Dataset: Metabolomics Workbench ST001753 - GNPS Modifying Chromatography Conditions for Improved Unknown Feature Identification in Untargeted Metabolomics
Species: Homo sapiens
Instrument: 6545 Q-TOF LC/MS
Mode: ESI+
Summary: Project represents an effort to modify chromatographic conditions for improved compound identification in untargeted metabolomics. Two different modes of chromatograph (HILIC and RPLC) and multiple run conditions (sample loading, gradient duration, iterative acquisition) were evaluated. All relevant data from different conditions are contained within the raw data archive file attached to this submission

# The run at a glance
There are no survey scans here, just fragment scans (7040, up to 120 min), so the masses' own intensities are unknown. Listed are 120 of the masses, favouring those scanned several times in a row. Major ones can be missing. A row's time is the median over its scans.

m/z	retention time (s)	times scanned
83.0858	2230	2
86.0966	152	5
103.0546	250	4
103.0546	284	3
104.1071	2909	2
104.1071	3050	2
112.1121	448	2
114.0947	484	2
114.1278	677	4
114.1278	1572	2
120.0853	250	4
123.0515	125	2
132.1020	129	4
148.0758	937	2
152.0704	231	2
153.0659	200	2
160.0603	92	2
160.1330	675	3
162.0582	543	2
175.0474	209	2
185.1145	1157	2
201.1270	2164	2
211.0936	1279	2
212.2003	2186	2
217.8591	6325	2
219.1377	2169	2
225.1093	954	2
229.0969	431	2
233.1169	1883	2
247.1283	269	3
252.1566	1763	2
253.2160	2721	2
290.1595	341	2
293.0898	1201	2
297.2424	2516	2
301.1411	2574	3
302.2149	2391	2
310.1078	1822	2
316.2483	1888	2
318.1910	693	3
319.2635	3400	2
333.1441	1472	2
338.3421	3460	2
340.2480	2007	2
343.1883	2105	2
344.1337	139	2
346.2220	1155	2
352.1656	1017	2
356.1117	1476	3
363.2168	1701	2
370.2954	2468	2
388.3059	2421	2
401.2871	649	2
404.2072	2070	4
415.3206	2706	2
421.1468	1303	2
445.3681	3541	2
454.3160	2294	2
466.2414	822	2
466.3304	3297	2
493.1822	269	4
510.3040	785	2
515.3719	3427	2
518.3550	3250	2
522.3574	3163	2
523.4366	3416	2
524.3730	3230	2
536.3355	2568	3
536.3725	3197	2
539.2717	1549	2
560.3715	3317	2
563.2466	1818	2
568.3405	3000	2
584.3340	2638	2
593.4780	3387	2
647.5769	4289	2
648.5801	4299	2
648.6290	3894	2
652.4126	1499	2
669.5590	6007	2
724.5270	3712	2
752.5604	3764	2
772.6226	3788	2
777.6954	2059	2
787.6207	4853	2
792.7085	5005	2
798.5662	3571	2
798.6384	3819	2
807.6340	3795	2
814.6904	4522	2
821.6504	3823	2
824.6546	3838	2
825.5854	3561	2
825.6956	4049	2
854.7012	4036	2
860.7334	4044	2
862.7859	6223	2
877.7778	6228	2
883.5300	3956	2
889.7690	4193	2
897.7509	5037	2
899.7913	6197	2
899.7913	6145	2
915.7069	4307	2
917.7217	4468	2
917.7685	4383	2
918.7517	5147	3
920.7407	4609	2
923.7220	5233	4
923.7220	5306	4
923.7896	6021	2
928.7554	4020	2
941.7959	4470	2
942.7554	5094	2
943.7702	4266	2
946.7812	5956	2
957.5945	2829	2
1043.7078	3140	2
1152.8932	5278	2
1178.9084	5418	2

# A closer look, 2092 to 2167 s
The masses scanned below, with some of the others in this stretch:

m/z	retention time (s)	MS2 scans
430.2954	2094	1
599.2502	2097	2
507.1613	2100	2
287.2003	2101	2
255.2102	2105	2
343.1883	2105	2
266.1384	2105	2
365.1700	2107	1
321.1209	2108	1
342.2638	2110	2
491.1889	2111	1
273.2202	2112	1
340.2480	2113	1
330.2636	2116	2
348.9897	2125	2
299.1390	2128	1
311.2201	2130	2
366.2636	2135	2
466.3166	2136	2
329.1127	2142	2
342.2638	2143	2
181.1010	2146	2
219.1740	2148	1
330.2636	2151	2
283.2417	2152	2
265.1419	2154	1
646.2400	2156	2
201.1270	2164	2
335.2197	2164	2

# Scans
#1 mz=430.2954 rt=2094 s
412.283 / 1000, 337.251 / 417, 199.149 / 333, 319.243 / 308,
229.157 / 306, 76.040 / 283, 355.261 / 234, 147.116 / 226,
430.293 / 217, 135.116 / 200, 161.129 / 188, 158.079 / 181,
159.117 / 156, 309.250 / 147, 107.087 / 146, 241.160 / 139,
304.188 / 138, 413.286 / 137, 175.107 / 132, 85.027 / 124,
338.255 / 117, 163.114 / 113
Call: Mass differences fit H2O to 412.283. Composition C26H40NO4+; not identified further.

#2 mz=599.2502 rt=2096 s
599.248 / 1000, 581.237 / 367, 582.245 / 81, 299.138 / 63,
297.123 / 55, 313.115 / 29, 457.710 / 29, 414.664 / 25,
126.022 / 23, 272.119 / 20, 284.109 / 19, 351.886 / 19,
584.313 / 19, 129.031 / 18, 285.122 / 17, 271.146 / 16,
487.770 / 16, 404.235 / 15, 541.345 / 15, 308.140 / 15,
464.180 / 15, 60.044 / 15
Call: Mass differences fit H2O to 581.237. Peaks explained: 581.237 C33H33N4O6+, 299.138 C17H19N2O3+. Tentative composition C33H35N4O7+.

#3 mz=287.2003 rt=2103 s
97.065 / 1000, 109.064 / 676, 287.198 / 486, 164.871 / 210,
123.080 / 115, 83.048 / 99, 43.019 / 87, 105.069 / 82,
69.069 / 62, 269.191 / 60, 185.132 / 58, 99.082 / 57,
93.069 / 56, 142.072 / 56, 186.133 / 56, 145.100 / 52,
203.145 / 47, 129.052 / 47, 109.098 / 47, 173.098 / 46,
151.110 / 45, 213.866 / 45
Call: C19H27O2+; most likely C19H26O2 as [M+H]+. No structure assigned. Likely class: Steroids and steroid derivatives.
Chance of each structure for C19H26O2 [M+H]+: 4-Androstene-3,17-dione, CC12CCC3C(CCC4=CC(=O)CCC43C)C1CCC2=O, p=0.28 | CC1C(=O)CCC2C1CC1C2CCC2=CC(=O)CCC21C, p=0.14 | CC12CCC(=O)C=C1CCC1C3CCCC(=O)C3CCC12, p=0.05 | other, p=0.53

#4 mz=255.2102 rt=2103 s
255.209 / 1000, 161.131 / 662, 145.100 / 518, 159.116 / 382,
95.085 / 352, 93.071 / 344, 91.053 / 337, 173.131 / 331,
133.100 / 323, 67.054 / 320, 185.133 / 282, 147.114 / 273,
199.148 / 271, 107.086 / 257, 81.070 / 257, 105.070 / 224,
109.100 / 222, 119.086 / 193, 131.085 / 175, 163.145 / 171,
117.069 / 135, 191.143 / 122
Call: Composition C19H27+; not identified further. Likely class: Steroids and steroid derivatives.
Chance of each structure for C19H30O2 [M+H-2H2O]+: CC12C=CCC1C1C(O)CC3CC(O)CCC3(C)C1CC2, p=0.10 | other, p=0.90

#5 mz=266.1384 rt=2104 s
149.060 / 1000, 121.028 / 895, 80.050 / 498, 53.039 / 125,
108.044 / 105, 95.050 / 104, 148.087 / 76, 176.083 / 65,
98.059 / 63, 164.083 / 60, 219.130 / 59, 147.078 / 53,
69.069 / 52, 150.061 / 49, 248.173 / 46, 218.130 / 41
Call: Composition C14H20NO4+; not identified further.

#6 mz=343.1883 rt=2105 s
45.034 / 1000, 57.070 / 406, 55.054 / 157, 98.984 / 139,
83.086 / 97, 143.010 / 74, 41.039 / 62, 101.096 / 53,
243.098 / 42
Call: Tentatively 2-butoxyethyl bis(2-ethoxyethyl) phosphate, CCCCOCCOP(=O)(OCCOCC)OCCOCC or a related isomer (C14H31O7P, [M+H]+). Likely class: Organic phosphoric acids and derivatives.

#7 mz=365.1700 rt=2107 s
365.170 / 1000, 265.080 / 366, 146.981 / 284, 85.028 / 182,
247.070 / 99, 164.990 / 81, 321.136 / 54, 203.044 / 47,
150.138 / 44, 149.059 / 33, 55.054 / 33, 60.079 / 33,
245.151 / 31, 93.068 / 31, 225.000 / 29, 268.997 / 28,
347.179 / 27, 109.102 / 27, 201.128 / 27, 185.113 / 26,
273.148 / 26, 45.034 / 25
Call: Comes out with scan 6, and together they fit one molecule, C14H31O7P, as [M+H]+ there and [M+Na]+ here. Without that clue: Assigned ions: 265.080 C8H19NaO6P+, 146.981 C2H5NaO4P+, 85.028 C4H5O2+. Likely bis(2-butoxyethyl) 2-hydroxyethyl phosphate, CCCCOCCOP(=O)(OCCO)OCCOCCCC (C14H31O7P, [M+Na]+). Likely class: Organic phosphoric acids and derivatives.
Chance of each structure for C14H31O7P [M+Na]+: bis(2-butoxyethyl) 2-hydroxyethyl phosphate, CCCCOCCOP(=O)(OCCO)OCCOCCCC, p=0.73 | other, p=0.27

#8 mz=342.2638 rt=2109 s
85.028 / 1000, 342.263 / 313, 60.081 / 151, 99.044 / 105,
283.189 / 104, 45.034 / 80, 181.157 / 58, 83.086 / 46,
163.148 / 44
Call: Peaks explained: 283.189 C16H27O4+, 181.157 C12H21O+, 99.044 C5H7O2+, 85.028 C4H5O2+, 60.081 C3H10N+, 45.034 C2H5O+. CAR 12:1, C19H35NO4, [M+H]+; acylcarnitine by its class-specific fragments.

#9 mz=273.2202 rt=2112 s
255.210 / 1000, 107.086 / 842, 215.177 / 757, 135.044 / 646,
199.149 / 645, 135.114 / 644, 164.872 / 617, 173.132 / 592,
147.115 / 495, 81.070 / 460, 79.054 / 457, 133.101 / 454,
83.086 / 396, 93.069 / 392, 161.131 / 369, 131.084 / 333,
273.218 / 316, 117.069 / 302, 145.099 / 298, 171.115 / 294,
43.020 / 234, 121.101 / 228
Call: Mass differences fit H2O to 255.210. Composition C19H29O+; not identified further.

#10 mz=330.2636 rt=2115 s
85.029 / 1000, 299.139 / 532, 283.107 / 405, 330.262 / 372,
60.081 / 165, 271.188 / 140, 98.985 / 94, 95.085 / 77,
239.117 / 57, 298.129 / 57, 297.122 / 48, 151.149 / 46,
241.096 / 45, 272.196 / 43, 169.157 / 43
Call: Peaks explained: 151.149 C11H19+, 95.085 C7H11+, 85.029 C4H5O2+, 60.081 C3H10N+. Level 3: CAR 11:0 | C18H35NO4 | [M+H]+.

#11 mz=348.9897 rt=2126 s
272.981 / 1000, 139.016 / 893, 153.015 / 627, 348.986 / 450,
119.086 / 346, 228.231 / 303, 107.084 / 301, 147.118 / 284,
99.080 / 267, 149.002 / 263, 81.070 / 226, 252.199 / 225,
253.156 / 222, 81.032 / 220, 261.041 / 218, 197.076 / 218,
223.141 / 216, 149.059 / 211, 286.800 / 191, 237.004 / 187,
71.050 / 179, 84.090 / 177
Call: Composition C9H18Cl3NaO4P+; not identified further. A better scan would help confirm this.

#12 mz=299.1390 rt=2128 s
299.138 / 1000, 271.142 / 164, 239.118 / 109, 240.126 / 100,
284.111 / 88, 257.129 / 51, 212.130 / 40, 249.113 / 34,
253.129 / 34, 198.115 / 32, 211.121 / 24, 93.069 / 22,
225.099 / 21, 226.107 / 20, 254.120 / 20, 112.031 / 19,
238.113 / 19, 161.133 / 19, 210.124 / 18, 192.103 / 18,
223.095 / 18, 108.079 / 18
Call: Mass differences fit C2H4O2 to 239.118. Tentative composition C17H19N2O3+. A better scan would help confirm this.

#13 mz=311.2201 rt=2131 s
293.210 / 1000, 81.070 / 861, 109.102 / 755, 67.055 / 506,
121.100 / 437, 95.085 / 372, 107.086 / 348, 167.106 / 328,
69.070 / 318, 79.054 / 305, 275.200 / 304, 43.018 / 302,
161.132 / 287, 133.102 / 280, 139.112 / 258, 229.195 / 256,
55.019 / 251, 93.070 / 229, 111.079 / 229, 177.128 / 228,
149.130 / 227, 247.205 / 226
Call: Composition C18H31O4+; not identified further. A better scan would help confirm this.

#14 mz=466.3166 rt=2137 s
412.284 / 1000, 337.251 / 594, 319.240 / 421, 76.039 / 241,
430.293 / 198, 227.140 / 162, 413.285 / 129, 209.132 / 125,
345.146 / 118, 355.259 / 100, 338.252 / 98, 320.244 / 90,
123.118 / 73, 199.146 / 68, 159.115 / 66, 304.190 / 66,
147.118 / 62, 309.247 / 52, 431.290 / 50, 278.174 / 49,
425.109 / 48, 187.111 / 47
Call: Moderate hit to glycocholic acid, C(=O)(CCC(C)C1CCC2C3C(O)CC4CC(O)CCC4(C)C3CC(O)C12C)NCC(=O)O; C26H43NO6 as [M+H]+. The formula is firmer than the structure. Class: Steroids and steroid derivatives.

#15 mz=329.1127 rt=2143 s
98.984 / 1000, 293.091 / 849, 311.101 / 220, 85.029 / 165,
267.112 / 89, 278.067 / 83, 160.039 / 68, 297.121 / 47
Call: Mass differences fit H2O to 311.101, 2 H2O to 293.091. Low-mass fragments fit 85.029 C4H5O2+.

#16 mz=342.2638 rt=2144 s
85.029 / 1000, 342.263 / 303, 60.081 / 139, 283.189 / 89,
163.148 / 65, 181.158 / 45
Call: CAR 12:1, C19H35NO4, [M+H]+; acylcarnitine by its class-specific fragments.

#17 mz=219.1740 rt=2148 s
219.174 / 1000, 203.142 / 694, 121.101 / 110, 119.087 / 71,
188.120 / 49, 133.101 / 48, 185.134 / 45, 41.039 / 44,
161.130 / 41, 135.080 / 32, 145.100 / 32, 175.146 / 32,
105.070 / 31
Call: Tentative composition C15H23O+. This spectrum alone may not be enough to confirm it.

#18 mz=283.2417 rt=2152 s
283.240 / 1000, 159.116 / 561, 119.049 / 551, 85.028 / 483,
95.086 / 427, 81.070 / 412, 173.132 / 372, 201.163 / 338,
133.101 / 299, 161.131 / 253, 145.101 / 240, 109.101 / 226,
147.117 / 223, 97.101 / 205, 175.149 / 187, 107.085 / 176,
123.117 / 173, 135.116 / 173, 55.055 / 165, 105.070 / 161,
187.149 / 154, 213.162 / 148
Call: Tentative composition C21H31+. This spectrum alone may not be enough to confirm it.

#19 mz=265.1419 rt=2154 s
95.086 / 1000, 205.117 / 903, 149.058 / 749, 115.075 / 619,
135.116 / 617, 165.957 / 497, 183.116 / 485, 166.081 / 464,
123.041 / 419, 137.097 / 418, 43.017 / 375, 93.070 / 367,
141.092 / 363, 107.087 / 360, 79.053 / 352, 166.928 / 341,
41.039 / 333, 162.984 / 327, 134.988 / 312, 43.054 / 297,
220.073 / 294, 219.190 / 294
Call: Low-mass fragments fit 135.116 C10H15+, 115.075 C6H11O2+, 95.086 C7H11+, 93.070 C7H9+, 79.053 C6H7+.

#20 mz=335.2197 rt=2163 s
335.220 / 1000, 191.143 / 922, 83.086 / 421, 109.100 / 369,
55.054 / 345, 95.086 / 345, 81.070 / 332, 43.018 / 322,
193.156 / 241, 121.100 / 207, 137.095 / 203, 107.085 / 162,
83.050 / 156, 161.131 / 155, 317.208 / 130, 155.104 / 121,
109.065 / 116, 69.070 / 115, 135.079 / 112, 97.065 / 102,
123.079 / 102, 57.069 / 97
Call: Composition C20H31O4+; not identified further.

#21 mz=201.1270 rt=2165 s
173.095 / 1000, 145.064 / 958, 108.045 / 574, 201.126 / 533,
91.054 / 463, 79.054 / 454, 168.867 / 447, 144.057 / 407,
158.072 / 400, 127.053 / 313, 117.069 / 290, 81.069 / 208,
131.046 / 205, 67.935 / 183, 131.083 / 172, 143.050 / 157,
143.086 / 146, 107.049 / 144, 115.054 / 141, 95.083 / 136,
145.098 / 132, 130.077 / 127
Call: Mass differences fit C2H4 to 173.095, C4H8 to 145.064. Tentative composition C14H17O+.
Chance of each structure for C14H16O [M+H]+: 2-Isobutoxynaphthalene, CC(C)COc1ccc2ccccc2c1, p=0.21 | other, p=0.79

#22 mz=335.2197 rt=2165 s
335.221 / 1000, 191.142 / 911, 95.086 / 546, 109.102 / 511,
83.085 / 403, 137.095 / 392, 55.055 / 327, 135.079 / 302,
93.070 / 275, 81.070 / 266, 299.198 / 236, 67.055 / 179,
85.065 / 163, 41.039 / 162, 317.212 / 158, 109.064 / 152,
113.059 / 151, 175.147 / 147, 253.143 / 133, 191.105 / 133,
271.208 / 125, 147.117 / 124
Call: Mass differences fit 2 H2O to 299.198. Composition C20H31O4+; not identified further.

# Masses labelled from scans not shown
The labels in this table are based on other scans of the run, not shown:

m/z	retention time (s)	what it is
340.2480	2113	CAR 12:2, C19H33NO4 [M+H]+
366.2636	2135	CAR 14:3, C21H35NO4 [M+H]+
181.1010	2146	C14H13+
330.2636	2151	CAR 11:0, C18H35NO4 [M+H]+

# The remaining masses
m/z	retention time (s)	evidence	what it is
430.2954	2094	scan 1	probably C26H40NO4+
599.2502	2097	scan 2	tentatively C33H35N4O7+
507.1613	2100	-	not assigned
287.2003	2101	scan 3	probably C19H26O2 [M+H]+
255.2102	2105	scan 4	C19H27+
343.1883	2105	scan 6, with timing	tentatively 2-butoxyethyl bis(2-ethoxyethyl) phosphate or an isomer, C14H31O7P [M+H]+, though it may just be [M+H]+ of the molecule that gives 365.1700 (likely bis(2-butoxyethyl) 2-hydroxyethyl phosphate), usually a lab contaminant
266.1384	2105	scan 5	C14H20NO4+
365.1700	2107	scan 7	likely bis(2-butoxyethyl) 2-hydroxyethyl phosphate, C14H31O7P [M+Na]+, usually a lab contaminant
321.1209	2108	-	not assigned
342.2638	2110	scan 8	CAR 12:1, C19H35NO4 [M+H]+
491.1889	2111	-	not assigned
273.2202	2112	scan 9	probably C19H29O+
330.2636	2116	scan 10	CAR 11:0, C18H35NO4 [M+H]+
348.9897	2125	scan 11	probably C9H18Cl3NaO4P+
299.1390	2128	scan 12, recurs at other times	tentatively C17H19N2O3+ (perhaps background, or a peak's tail)
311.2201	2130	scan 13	probably C18H31O4+
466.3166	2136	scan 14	tentatively glycocholic acid or an isomer, C26H43NO6 [M+H]+
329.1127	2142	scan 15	not assigned
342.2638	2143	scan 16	CAR 12:1, C19H35NO4 [M+H]+
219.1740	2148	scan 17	tentatively C15H23O+
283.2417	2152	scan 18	tentatively C21H31+
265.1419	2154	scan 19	not assigned
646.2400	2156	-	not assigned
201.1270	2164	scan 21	tentatively C14H17O+
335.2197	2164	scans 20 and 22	C20H31O4+